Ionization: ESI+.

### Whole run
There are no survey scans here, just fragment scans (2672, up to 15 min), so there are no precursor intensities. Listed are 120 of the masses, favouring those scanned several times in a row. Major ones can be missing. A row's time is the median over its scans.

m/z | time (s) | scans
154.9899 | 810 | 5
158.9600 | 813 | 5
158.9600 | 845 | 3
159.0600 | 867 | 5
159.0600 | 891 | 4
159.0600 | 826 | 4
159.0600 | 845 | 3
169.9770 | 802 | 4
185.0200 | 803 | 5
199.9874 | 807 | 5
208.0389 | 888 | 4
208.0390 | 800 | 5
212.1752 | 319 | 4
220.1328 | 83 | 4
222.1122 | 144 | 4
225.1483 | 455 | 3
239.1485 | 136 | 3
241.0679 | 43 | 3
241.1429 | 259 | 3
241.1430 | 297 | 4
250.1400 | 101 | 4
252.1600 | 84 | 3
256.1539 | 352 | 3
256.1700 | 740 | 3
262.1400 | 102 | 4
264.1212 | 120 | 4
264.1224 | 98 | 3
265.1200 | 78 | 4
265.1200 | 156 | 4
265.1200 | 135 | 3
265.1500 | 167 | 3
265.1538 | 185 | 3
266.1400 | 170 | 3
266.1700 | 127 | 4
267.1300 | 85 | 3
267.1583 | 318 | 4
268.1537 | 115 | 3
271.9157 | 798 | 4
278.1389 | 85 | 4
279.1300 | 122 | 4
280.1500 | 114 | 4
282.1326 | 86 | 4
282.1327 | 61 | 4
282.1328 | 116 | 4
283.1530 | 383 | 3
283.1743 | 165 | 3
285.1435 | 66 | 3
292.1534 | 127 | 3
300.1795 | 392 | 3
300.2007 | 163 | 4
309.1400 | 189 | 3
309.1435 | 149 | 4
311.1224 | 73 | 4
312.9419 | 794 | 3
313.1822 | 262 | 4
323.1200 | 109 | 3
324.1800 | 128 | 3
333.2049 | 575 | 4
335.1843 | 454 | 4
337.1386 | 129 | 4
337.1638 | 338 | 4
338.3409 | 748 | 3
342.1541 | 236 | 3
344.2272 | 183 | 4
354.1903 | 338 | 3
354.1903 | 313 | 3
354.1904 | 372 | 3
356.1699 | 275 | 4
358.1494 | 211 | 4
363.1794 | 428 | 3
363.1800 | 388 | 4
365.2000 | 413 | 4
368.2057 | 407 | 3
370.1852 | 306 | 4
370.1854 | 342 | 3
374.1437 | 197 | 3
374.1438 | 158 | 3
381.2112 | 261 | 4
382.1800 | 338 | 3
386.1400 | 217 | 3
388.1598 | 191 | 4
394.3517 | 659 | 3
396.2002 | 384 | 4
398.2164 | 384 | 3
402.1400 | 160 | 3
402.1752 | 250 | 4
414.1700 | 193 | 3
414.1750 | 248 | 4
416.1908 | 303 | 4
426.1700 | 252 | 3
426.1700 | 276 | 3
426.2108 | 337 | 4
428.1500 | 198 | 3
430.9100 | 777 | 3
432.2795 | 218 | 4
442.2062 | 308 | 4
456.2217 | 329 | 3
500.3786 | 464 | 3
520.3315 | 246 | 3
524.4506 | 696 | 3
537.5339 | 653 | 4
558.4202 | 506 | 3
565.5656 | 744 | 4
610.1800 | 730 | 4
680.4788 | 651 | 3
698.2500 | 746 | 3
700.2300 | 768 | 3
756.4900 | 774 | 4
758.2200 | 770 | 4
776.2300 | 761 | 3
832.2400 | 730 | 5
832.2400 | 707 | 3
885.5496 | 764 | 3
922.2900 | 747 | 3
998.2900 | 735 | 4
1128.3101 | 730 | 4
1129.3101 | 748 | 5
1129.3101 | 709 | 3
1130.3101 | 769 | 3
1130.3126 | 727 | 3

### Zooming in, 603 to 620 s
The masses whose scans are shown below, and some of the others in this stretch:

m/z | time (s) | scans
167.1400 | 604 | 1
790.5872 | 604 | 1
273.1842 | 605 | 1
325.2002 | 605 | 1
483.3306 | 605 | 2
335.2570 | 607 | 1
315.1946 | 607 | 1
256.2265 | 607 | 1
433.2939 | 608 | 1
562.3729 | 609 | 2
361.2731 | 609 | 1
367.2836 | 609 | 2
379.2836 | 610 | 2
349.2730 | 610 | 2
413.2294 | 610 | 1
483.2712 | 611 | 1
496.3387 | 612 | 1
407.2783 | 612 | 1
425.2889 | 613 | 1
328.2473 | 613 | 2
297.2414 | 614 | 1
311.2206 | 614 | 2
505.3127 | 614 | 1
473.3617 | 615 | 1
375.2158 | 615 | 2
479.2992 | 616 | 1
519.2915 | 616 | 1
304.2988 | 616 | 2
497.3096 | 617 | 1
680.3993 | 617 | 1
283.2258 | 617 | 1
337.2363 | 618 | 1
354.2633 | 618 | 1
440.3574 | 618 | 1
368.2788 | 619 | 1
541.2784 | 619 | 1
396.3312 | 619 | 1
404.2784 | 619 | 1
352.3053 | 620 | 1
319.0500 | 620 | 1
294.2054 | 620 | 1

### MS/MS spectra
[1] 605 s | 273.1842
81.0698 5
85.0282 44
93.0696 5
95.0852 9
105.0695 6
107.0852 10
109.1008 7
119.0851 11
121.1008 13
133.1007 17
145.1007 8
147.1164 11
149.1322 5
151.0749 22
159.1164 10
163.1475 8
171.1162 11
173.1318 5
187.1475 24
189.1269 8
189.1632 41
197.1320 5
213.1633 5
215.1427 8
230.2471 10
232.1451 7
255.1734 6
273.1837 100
The ion is C18H25O2+.
Peak assignments: 81.0698 = C6H9+ (C12H16O2 lost) | 85.0282 = C4H5O2+ (C14H20 lost) | 93.0696 = C7H9+ (C11H16O2 lost) | 95.0852 = C7H11+ (C11H14O2 lost) | 105.0695 = C8H9+ (C10H16O2 lost) | 107.0852 = C8H11+ (C10H14O2 lost) | 109.1008 = C8H13+ (C10H12O2 lost) | 119.0851 = C9H11+ (C9H14O2 lost) | 147.1164 = C11H15+ (C7H10O2 lost) | 149.1322 = C11H17+ (C7H8O2 lost) | 151.0749 = C9H11O2+ (C9H14 lost) | 159.1164 = C12H15+ (C6H10O2 lost) | 163.1475 = C12H19+ (C6H6O2 lost) | 171.1162 = C13H15+ (C5H10O2 lost) | 173.1318 = C13H17+ (C5H8O2 lost) | 187.1475 = C14H19+ (C4H6O2 lost) | 189.1269 = C13H17O+ (C5H8O lost) | 189.1632 = C14H21+ (C4H4O2 lost) | 197.1320 = C15H17+ (C3H8O2 lost) | 213.1633 = C16H21+ (C2H4O2 lost) | 215.1427 = C15H19O+ (C3H6O lost) | 232.1451 = C15H20O2+• | 255.1734 = C18H23O+ (H2O lost) | 273.1837 = precursor

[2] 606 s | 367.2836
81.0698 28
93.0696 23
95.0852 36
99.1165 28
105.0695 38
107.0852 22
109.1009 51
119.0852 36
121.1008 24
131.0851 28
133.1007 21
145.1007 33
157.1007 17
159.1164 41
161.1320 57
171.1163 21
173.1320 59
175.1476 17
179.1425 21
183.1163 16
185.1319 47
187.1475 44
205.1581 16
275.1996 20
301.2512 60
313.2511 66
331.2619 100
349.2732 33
The ion is C22H39O4+.
Peak assignments: 81.0698 = C6H9+ | 93.0696 = C7H9+ | 95.0852 = C7H11+ | 99.1165 = C7H15+ | 105.0695 = C8H9+ | 107.0852 = C8H11+ | 109.1009 = C8H13+ | 119.0852 = C9H11+ | 131.0851 = C10H11+ | 157.1007 = C12H13+ | 159.1164 = C12H15+ | 161.1320 = C12H17+ | 171.1163 = C13H15+ | 173.1320 = C13H17+ | 175.1476 = C13H19+ (C9H20O4 lost) | 179.1425 = C12H19O+ (C10H20O3 lost) | 183.1163 = C14H15+ | 185.1319 = C14H17+ | 187.1475 = C14H19+ | 205.1581 = C14H21O+ (C8H18O3 lost) | 301.2512 = C21H33O+ | 313.2511 = C22H33O+ (3 H2O lost) | 331.2619 = C22H35O2+ (2 H2O lost) | 349.2732 = C22H37O3+ (H2O lost)

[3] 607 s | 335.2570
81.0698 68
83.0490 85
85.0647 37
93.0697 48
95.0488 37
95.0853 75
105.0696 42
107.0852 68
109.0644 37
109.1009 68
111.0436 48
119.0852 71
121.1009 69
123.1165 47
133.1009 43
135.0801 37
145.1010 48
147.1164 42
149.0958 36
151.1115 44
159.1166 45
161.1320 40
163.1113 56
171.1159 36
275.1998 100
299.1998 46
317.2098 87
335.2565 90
The ion is C21H35O3+. Possibly formed in the source.
Peak assignments: 81.0698 = C6H9+ | 83.0490 = C5H7O+ | 85.0647 = C5H9O+ | 93.0697 = C7H9+ | 95.0488 = C6H7O+ | 95.0853 = C7H11+ | 105.0696 = C8H9+ | 107.0852 = C8H11+ | 109.0644 = C7H9O+ | 109.1009 = C8H13+ | 111.0436 = C6H7O2+ | 119.0852 = C9H11+ | 123.1165 = C9H15+ | 135.0801 = C9H11O+ | 147.1164 = C11H15+ (C10H20O3 lost) | 149.0958 = C10H13O+ (C11H22O2 lost) | 151.1115 = C10H15O+ (C11H20O2 lost) | 159.1166 = C12H15+ (C9H20O3 lost) | 161.1320 = C12H17+ (C9H18O3 lost) | 163.1113 = C11H15O+ (C10H20O2 lost) | 171.1159 = C13H15+ | 275.1998 = C18H27O2+ (C3H8O lost) | 335.2565 = precursor

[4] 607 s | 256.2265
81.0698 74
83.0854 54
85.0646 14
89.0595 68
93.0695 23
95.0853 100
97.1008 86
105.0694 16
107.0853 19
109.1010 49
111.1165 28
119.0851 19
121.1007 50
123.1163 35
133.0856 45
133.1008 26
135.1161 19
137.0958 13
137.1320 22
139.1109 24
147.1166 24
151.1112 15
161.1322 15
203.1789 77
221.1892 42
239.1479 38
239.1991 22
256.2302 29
The ion is C15H30NO2+.
Peak assignments: 81.0698 = C6H9+ (C9H21NO2 lost) | 83.0854 = C6H11+ (C9H19NO2 lost) | 85.0646 = C5H9O+ (C10H21NO lost) | 93.0695 = C7H9+ | 95.0853 = C7H11+ (C8H19NO2 lost) | 97.1008 = C7H13+ (C8H17NO2 lost) | 105.0694 = C8H9+ | 107.0853 = C8H11+ | 109.1010 = C8H13+ (C7H17NO2 lost) | 111.1165 = C8H15+ (C7H15NO2 lost) | 119.0851 = C9H11+ | 123.1163 = C9H15+ (C6H15NO2 lost) | 135.1161 = C10H15+ | 137.0958 = C9H13O+ | 137.1320 = C10H17+ (C5H13NO2 lost) | 139.1109 = C9H15O+ (C6H15NO lost) | 161.1322 = C12H17+ | 203.1789 = C15H23+ (2 H2O + NH3 lost) | 221.1892 = C15H25O+ (H2O + NH3 lost) | 239.1991 = C15H27O2+ (NH3 lost)

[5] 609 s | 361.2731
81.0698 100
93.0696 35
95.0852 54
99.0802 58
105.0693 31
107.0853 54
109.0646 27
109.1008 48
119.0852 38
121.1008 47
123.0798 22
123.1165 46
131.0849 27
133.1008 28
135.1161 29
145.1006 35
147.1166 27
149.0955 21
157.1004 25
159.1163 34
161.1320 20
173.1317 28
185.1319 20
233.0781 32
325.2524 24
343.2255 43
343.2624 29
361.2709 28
The ion is C23H37O3+.
Peak assignments: 81.0698 = C6H9+ | 93.0696 = C7H9+ | 95.0852 = C7H11+ | 99.0802 = C6H11O+ | 105.0693 = C8H9+ | 107.0853 = C8H11+ | 109.0646 = C7H9O+ | 109.1008 = C8H13+ | 119.0852 = C9H11+ | 123.0798 = C8H11O+ | 123.1165 = C9H15+ | 131.0849 = C10H11+ | 135.1161 = C10H15+ | 147.1166 = C11H15+ | 149.0955 = C10H13O+ | 157.1004 = C12H13+ | 159.1163 = C12H15+ | 161.1320 = C12H17+ | 173.1317 = C13H17+ (C10H20O3 lost) | 185.1319 = C14H17+ (C9H20O3 lost) | 325.2524 = C23H33O+ (2 H2O lost) | 343.2624 = C23H35O2+ (H2O lost) | 361.2709 = precursor

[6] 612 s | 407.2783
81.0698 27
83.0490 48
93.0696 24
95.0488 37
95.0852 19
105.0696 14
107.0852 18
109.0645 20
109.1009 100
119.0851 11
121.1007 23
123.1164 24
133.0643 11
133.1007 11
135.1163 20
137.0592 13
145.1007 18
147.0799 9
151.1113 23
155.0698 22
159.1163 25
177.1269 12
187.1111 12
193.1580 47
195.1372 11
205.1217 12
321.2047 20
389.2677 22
The ion is C24H39O5+.
Peak assignments: 81.0698 = C6H9+ | 83.0490 = C5H7O+ | 93.0696 = C7H9+ | 95.0488 = C6H7O+ | 95.0852 = C7H11+ | 105.0696 = C8H9+ | 107.0852 = C8H11+ | 109.0645 = C7H9O+ | 109.1009 = C8H13+ | 119.0851 = C9H11+ | 123.1164 = C9H15+ | 133.0643 = C9H9O+ | 135.1163 = C10H15+ | 137.0592 = C8H9O2+ | 147.0799 = C10H11O+ | 151.1113 = C10H15O+ | 155.0698 = C8H11O3+ | 159.1163 = C12H15+ | 177.1269 = C12H17O+ | 187.1111 = C13H15O+ | 193.1580 = C13H21O+ | 195.1372 = C12H19O2+ | 205.1217 = C13H17O2+ | 321.2047 = C19H29O4+ (C5H10O lost) | 389.2677 = C24H37O4+ (H2O lost)

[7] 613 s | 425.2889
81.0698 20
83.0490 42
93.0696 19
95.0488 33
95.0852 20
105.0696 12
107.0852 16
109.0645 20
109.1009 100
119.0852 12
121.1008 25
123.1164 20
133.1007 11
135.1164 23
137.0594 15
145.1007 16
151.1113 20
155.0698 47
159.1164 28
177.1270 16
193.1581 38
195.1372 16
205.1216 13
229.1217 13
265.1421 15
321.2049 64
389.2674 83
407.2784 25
The ion is C24H41O6+.
Peak assignments: 81.0698 = C6H9+ | 83.0490 = C5H7O+ | 93.0696 = C7H9+ | 95.0488 = C6H7O+ | 95.0852 = C7H11+ | 105.0696 = C8H9+ | 107.0852 = C8H11+ | 109.0645 = C7H9O+ | 109.1009 = C8H13+ | 119.0852 = C9H11+ | 123.1164 = C9H15+ | 135.1164 = C10H15+ | 137.0594 = C8H9O2+ | 151.1113 = C10H15O+ | 155.0698 = C8H11O3+ | 159.1164 = C12H15+ | 177.1270 = C12H17O+ | 193.1581 = C13H21O+ | 195.1372 = C12H19O2+ | 205.1216 = C13H17O2+ | 229.1217 = C15H17O2+ | 265.1421 = C15H21O4+ (C9H20O2 lost) | 321.2049 = C19H29O4+ (C5H12O2 lost) | 389.2674 = C24H37O4+ (2 H2O lost) | 407.2784 = C24H39O5+ (H2O lost)

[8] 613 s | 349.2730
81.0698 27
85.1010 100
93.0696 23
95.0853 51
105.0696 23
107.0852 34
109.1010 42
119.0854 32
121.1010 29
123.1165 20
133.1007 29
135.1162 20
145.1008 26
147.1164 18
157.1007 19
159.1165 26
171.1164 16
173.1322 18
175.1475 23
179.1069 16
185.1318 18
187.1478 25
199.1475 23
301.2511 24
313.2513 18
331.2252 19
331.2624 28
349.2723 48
Likely formula C22H36O3 ([M+H]+, ion C22H37O3+).
Peak assignments: 81.0698 = C6H9+ | 85.1010 = C6H13+ | 93.0696 = C7H9+ | 95.0853 = C7H11+ | 105.0696 = C8H9+ | 107.0852 = C8H11+ | 109.1010 = C8H13+ | 119.0854 = C9H11+ | 123.1165 = C9H15+ | 135.1162 = C10H15+ | 147.1164 = C11H15+ | 157.1007 = C12H13+ | 159.1165 = C12H15+ (C10H22O3 lost) | 171.1164 = C13H15+ | 173.1322 = C13H17+ (C9H20O3 lost) | 175.1475 = C13H19+ (C9H18O3 lost) | 179.1069 = C11H15O2+ (C11H22O lost) | 185.1318 = C14H17+ | 187.1478 = C14H19+ (C8H18O3 lost) | 301.2511 = C21H33O+ (CH4O2 lost) | 313.2513 = C22H33O+ (2 H2O lost) | 331.2624 = C22H35O2+ (H2O lost) | 349.2723 = precursor

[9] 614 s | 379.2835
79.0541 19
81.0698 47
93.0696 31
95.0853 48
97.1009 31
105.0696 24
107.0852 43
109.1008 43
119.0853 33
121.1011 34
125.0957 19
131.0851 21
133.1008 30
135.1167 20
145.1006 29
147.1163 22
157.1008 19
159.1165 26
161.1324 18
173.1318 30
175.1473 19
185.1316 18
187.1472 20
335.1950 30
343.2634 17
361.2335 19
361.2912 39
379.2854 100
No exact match. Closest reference: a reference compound, CC1CCC2(CO)C(C(=O)O)=CCCC2C1(C)CCC(CO)CCO ([M+H-H2O]+ 337.2373), shifted by +42.0470 (+C3H6). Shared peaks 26, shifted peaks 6. Ion formula C23H39O4+. The formula is firmer than the structure.
Peak assignments: 79.0541 = C6H7+ | 81.0698 = C6H9+ | 93.0696 = C7H9+ | 95.0853 = C7H11+ | 97.1009 = C7H13+ | 105.0696 = C8H9+ | 107.0852 = C8H11+ | 109.1008 = C8H13+ | 119.0853 = C9H11+ | 125.0957 = C8H13O+ | 131.0851 = C10H11+ | 135.1167 = C10H15+ | 147.1163 = C11H15+ | 157.1008 = C12H13+ | 159.1165 = C12H15+ | 161.1324 = C12H17+ | 173.1318 = C13H17+ | 175.1473 = C13H19+ | 185.1316 = C14H17+ | 187.1472 = C14H19+ (C9H20O4 lost) | 379.2854 = precursor

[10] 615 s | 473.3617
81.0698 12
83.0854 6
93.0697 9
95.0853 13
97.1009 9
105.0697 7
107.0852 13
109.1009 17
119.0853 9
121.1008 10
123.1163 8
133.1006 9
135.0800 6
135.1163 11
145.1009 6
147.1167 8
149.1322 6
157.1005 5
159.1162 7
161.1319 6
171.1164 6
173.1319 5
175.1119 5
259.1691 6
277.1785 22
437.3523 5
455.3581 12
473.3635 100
The ion is C30H49O4+.
Peak assignments: 81.0698 = C6H9+ | 83.0854 = C6H11+ | 93.0697 = C7H9+ | 95.0853 = C7H11+ | 97.1009 = C7H13+ | 105.0697 = C8H9+ | 107.0852 = C8H11+ | 109.1009 = C8H13+ | 119.0853 = C9H11+ | 123.1163 = C9H15+ | 135.0800 = C9H11O+ | 135.1163 = C10H15+ | 147.1167 = C11H15+ | 149.1322 = C11H17+ | 157.1005 = C12H13+ | 159.1162 = C12H15+ | 161.1319 = C12H17+ | 171.1164 = C13H15+ | 173.1319 = C13H17+ | 175.1119 = C12H15O+ | 259.1691 = C17H23O2+ | 277.1785 = C17H25O3+ (C13H24O lost) | 473.3635 = precursor

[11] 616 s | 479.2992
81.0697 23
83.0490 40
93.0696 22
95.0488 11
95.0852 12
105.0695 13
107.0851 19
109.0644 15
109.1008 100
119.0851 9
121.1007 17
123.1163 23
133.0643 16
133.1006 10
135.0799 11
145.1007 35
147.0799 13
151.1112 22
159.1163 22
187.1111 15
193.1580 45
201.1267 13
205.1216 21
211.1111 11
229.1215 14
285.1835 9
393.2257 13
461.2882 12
The ion is C27H43O7+.
Peak assignments: 81.0697 = C6H9+ | 83.0490 = C5H7O+ | 93.0696 = C7H9+ | 95.0488 = C6H7O+ | 95.0852 = C7H11+ | 105.0695 = C8H9+ | 107.0851 = C8H11+ | 109.0644 = C7H9O+ | 109.1008 = C8H13+ | 119.0851 = C9H11+ | 123.1163 = C9H15+ | 133.0643 = C9H9O+ | 135.0799 = C9H11O+ | 147.0799 = C10H11O+ | 151.1112 = C10H15O+ | 159.1163 = C12H15+ | 187.1111 = C13H15O+ | 193.1580 = C13H21O+ | 201.1267 = C14H17O+ | 205.1216 = C13H17O2+ | 211.1111 = C15H15O+ | 229.1215 = C15H17O2+ | 285.1835 = C19H25O2+ (C8H18O5 lost) | 393.2257 = C22H33O6+ (C5H10O lost) | 461.2882 = C27H41O6+ (H2O lost)

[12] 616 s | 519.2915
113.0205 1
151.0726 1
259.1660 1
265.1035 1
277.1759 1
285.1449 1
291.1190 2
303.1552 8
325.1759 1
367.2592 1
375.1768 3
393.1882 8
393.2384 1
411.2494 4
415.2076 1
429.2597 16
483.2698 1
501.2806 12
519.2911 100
Likely formula C27H44O8 ([M+Na]+, ion C27H44NaO8+).
Peak assignments: 151.0726 = C7H12NaO2+ | 259.1660 = C15H24NaO2+ | 265.1035 = C12H18NaO5+ | 285.1449 = C16H22NaO3+ | 291.1190 = C14H20NaO5+ | 303.1552 = C16H24NaO4+ | 325.1759 = C19H26NaO3+ (C8H18O5 lost) | 367.2592 = C23H36NaO2+ (C4H8O6 lost) | 375.1768 = C19H28NaO6+ (C8H16O2 lost) | 393.1882 = C19H30NaO7+ (C8H14O lost) | 411.2494 = C24H36NaO4+ (C3H8O4 lost) | 415.2076 = C22H32NaO6+ (C5H12O2 lost) | 429.2597 = C24H38NaO5+ (C3H6O3 lost) | 501.2806 = C27H42NaO7+ (H2O lost) | 519.2911 = precursor

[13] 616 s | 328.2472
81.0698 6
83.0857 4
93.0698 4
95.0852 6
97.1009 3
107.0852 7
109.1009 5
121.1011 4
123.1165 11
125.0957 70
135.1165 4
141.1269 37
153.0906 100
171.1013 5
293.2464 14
The ion is C18H34NO4+.
Peak assignments: 81.0698 = C6H9+ | 95.0852 = C7H11+ | 107.0852 = C8H11+ | 109.1009 = C8H13+ | 123.1165 = C9H15+ | 125.0957 = C8H13O+ | 141.1269 = C9H17O+ (C9H17NO3 lost) | 153.0906 = C9H13O2+ (C9H21NO2 lost) | 171.1013 = C9H15O3+ (C9H19NO lost)

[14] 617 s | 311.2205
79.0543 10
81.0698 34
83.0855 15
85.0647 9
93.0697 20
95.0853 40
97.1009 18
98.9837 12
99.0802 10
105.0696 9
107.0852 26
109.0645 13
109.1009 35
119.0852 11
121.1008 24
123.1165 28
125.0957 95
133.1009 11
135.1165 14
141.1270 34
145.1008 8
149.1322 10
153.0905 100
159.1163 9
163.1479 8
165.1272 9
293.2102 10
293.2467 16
Ion formula probably C18H31O4+.
Peak assignments: 79.0543 = C6H7+ | 81.0698 = C6H9+ | 83.0855 = C6H11+ | 85.0647 = C5H9O+ | 93.0697 = C7H9+ | 95.0853 = C7H11+ | 97.1009 = C7H13+ | 99.0802 = C6H11O+ | 105.0696 = C8H9+ | 107.0852 = C8H11+ | 109.0645 = C7H9O+ | 109.1009 = C8H13+ | 119.0852 = C9H11+ (C9H20O4 lost) | 123.1165 = C9H15+ (C9H16O4 lost) | 125.0957 = C8H13O+ (C10H18O3 lost) | 135.1165 = C10H15+ (C8H16O4 lost) | 141.1270 = C9H17O+ (C9H14O3 lost) | 149.1322 = C11H17+ (C7H14O4 lost) | 153.0905 = C9H13O2+ (C9H18O2 lost) | 159.1163 = C12H15+ | 163.1479 = C12H19+ (C6H12O4 lost) | 165.1272 = C11H17O+ (C7H14O3 lost) | 293.2102 = C18H29O3+ (H2O lost)

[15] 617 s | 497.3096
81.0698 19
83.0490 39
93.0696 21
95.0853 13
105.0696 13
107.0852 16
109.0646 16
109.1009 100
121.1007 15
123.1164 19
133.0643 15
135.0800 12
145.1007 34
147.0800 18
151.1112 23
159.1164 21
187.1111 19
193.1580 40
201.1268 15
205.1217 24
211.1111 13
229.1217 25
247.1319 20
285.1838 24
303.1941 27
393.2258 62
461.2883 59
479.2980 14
Comes out with scan 12, and together they fit one molecule, C27H44O8, as [M+Na]+ there and [M+H]+ here. That would make the ion C27H45O8+.
Peak assignments: 81.0698 = C6H9+ | 83.0490 = C5H7O+ | 93.0696 = C7H9+ | 95.0853 = C7H11+ | 105.0696 = C8H9+ | 107.0852 = C8H11+ | 109.0646 = C7H9O+ | 109.1009 = C8H13+ | 123.1164 = C9H15+ | 133.0643 = C9H9O+ | 135.0800 = C9H11O+ | 147.0800 = C10H11O+ | 151.1112 = C10H15O+ | 159.1164 = C12H15+ | 187.1111 = C13H15O+ | 193.1580 = C13H21O+ | 201.1268 = C14H17O+ | 205.1217 = C13H17O2+ | 211.1111 = C15H15O+ | 229.1217 = C15H17O2+ | 247.1319 = C15H19O3+ | 303.1941 = C19H27O3+ (C8H18O5 lost) | 393.2258 = C22H33O6+ (C5H12O2 lost) | 461.2883 = C27H41O6+ (2 H2O lost) | 479.2980 = C27H43O7+ (H2O lost)

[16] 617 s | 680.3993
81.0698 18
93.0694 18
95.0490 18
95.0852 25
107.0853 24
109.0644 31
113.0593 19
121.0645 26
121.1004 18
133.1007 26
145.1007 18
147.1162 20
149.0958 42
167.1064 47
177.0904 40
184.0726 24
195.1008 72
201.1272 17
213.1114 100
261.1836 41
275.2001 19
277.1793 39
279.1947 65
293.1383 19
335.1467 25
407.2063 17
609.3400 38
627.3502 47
Likely formula C36H54O11 ([M+NH4]+, ion C36H58NO11+).
Candidates for C36H54O11 [M+NH4]+, with the chance of each: CCCCC1(OC(=O)CCC(=O)O)CCC2(CCC(C)C(CC=C(C)C=CC(O)C(C)C=CC(=O)O)O2)OC1CCC(C)=CC(=O)O 0.29 | something else 0.71
Peak assignments: 81.0698 = C6H9+ | 93.0694 = C7H9+ | 95.0490 = C6H7O+ | 95.0852 = C7H11+ | 107.0853 = C8H11+ | 109.0644 = C7H9O+ | 113.0593 = C6H9O2+ | 121.0645 = C8H9O+ | 147.1162 = C11H15+ | 149.0958 = C10H13O+ | 167.1064 = C10H15O2+ | 177.0904 = C11H13O2+ | 195.1008 = C11H15O3+ | 201.1272 = C14H17O+ | 213.1114 = C11H17O4+ | 261.1836 = C17H25O2+ | 275.2001 = C18H27O2+ | 277.1793 = C17H25O3+ | 279.1947 = C17H27O3+ | 293.1383 = C16H21O5+ | 407.2063 = C22H31O7+ | 609.3400 = C36H49O8+ | 627.3502 = C36H51O9+ (2 H2O + NH3 lost)

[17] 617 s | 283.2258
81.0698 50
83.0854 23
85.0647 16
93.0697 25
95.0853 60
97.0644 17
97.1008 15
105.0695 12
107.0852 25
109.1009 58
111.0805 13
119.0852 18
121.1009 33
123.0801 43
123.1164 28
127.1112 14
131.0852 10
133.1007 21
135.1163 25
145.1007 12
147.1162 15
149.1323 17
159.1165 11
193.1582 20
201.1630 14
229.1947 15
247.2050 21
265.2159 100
The ion is C17H31O3+.
Peak assignments: 81.0698 = C6H9+ | 83.0854 = C6H11+ | 85.0647 = C5H9O+ (C12H22O2 lost) | 93.0697 = C7H9+ (C10H22O3 lost) | 95.0853 = C7H11+ (C10H20O3 lost) | 97.0644 = C6H9O+ (C11H22O2 lost) | 97.1008 = C7H13+ (C10H18O3 lost) | 105.0695 = C8H9+ | 107.0852 = C8H11+ (C9H20O3 lost) | 109.1009 = C8H13+ (C9H18O3 lost) | 111.0805 = C7H11O+ (C10H20O2 lost) | 119.0852 = C9H11+ | 123.0801 = C8H11O+ (C9H20O2 lost) | 123.1164 = C9H15+ (C8H16O3 lost) | 127.1112 = C8H15O+ (C9H16O2 lost) | 131.0852 = C10H11+ | 135.1163 = C10H15+ (C7H16O3 lost) | 147.1162 = C11H15+ | 149.1323 = C11H17+ (C6H14O3 lost) | 193.1582 = C13H21O+ (C4H10O2 lost) | 201.1630 = C15H21+ | 229.1947 = C17H25+ (3 H2O lost) | 247.2050 = C17H27O+ (2 H2O lost) | 265.2159 = C17H29O2+ (H2O lost)

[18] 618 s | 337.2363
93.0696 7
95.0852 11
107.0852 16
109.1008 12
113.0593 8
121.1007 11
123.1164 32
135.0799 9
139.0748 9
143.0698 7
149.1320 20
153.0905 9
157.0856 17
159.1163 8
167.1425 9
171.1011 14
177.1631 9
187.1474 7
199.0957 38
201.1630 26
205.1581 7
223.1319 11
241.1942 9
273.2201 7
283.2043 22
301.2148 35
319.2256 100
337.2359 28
The ion is C20H33O4+.
Peak assignments: 93.0696 = C7H9+ | 95.0852 = C7H11+ | 107.0852 = C8H11+ | 109.1008 = C8H13+ | 113.0593 = C6H9O2+ | 123.1164 = C9H15+ | 135.0799 = C9H11O+ | 139.0748 = C8H11O2+ (C12H22O2 lost) | 143.0698 = C7H11O3+ (C13H22O lost) | 149.1320 = C11H17+ (C9H16O4 lost) | 153.0905 = C9H13O2+ (C11H20O2 lost) | 157.0856 = C8H13O3+ (C12H20O lost) | 159.1163 = C12H15+ (C8H18O4 lost) | 167.1425 = C11H19O+ (C9H14O3 lost) | 171.1011 = C9H15O3+ (C11H18O lost) | 177.1631 = C13H21+ (C7H12O4 lost) | 187.1474 = C14H19+ (C6H14O4 lost) | 199.0957 = C10H15O4+ (C10H18 lost) | 201.1630 = C15H21+ (C5H12O4 lost) | 205.1581 = C14H21O+ (C6H12O3 lost) | 223.1319 = C13H19O3+ (C7H14O lost) | 241.1942 = C18H25+ | 273.2201 = C19H29O+ (CH2O2 + H2O lost) | 283.2043 = C20H27O+ (3 H2O lost) | 301.2148 = C20H29O2+ (2 H2O lost) | 319.2256 = C20H31O3+ (H2O lost) | 337.2359 = precursor

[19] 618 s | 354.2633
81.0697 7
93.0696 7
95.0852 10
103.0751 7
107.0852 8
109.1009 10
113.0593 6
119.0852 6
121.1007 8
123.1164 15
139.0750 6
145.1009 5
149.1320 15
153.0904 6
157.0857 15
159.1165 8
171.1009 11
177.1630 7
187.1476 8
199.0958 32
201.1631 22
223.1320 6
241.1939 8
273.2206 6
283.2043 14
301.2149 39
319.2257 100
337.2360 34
Likely formula C20H32O4 ([M+NH4]+, ion C20H36NO4+). Class: Prenol lipids.
Peak assignments: 81.0697 = C6H9+ | 93.0696 = C7H9+ | 95.0852 = C7H11+ | 103.0751 = C5H11O2+ | 107.0852 = C8H11+ | 109.1009 = C8H13+ | 113.0593 = C6H9O2+ | 119.0852 = C9H11+ | 123.1164 = C9H15+ | 139.0750 = C8H11O2+ | 149.1320 = C11H17+ | 153.0904 = C9H13O2+ | 157.0857 = C8H13O3+ (C12H23NO lost) | 159.1165 = C12H15+ | 171.1009 = C9H15O3+ (C11H21NO lost) | 177.1630 = C13H21+ (C7H15NO4 lost) | 187.1476 = C14H19+ | 199.0958 = C10H15O4+ (C10H21N lost) | 223.1320 = C13H19O3+ (C7H17NO lost) | 241.1939 = C18H25+ | 273.2206 = C19H29O+ | 283.2043 = C20H27O+ | 301.2149 = C20H29O2+ (2 H2O + NH3 lost) | 319.2257 = C20H31O3+ (H2O + NH3 lost) | 337.2360 = C20H33O4+ (NH3 lost)

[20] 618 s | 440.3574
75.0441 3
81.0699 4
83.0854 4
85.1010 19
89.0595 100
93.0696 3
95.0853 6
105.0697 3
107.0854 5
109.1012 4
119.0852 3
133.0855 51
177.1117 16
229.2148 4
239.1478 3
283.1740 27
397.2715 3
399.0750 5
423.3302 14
Likely formula C22H46O7 ([M+NH4]+, ion C22H50NO7+). Class: Organooxygen compounds.
Candidates for C22H46O7 [M+NH4]+, with the chance of each: CCCCCCCCCCOCCOCCOCCOCCOCCOCCO 0.45 | CC(C)CCCCCCCOCCOCCOCCOCCOCCOCCO 0.06 | something else 0.49
Peak assignments: 81.0699 = C6H9+ | 83.0854 = C6H11+ | 85.1010 = C6H13+ | 89.0595 = C4H9O2+ | 95.0853 = C7H11+ | 107.0854 = C8H11+ | 109.1012 = C8H13+ | 177.1117 = C8H17O4+ | 283.1740 = C12H27O7+ (C10H23N lost) | 423.3302 = C22H47O7+ (NH3 lost)

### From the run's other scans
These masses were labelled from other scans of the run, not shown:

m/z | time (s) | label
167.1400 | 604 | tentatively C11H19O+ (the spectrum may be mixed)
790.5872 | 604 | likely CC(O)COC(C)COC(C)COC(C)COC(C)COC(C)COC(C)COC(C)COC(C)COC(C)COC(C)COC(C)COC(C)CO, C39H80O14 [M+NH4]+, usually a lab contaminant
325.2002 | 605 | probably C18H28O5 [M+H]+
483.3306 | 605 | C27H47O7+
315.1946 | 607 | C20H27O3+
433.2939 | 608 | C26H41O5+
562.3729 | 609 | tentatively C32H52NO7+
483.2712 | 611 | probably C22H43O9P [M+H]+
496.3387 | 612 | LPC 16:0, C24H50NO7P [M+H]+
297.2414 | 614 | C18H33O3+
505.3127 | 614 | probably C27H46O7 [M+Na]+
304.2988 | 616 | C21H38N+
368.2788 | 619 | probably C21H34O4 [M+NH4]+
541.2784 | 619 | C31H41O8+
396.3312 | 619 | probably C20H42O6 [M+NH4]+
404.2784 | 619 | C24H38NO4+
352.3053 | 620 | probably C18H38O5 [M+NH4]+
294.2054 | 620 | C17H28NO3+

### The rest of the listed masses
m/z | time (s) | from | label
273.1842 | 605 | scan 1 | C18H25O2+
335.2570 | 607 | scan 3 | C21H35O3+
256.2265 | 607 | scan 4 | C15H30NO2+
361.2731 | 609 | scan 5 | C23H37O3+
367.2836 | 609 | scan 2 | C22H39O4+
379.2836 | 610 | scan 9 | C23H39O4+
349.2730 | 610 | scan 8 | probably C22H36O3 [M+H]+
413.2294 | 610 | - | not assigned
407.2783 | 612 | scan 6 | C24H39O5+
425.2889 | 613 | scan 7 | C24H41O6+
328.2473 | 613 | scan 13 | C18H34NO4+
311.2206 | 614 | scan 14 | tentatively C18H31O4+
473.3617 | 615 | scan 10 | C30H49O4+
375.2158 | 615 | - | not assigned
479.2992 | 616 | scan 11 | C27H43O7+
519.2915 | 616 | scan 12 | probably C27H44O8 [M+Na]+
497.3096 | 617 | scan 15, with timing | probably [M+H]+ of the molecule that gives 519.2915 (C27H44O8)
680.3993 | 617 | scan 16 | probably C36H54O11 [M+NH4]+
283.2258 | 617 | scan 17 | C17H31O3+
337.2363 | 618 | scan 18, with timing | probably [M+H]+ of the molecule that gives 354.2633 (C20H32O4)
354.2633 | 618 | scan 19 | probably C20H32O4 [M+NH4]+
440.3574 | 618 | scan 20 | probably C22H46O7 [M+NH4]+
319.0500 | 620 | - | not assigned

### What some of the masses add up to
- At 616 s, 2 masses probably come from one molecule, C27H44O8: 519.2915 [M+Na]+ and 497.3096 [M+H]+.
- At 618 s, 2 masses probably come from one molecule, C20H32O4: 354.2633 [M+NH4]+ and 337.2363 [M+H]+.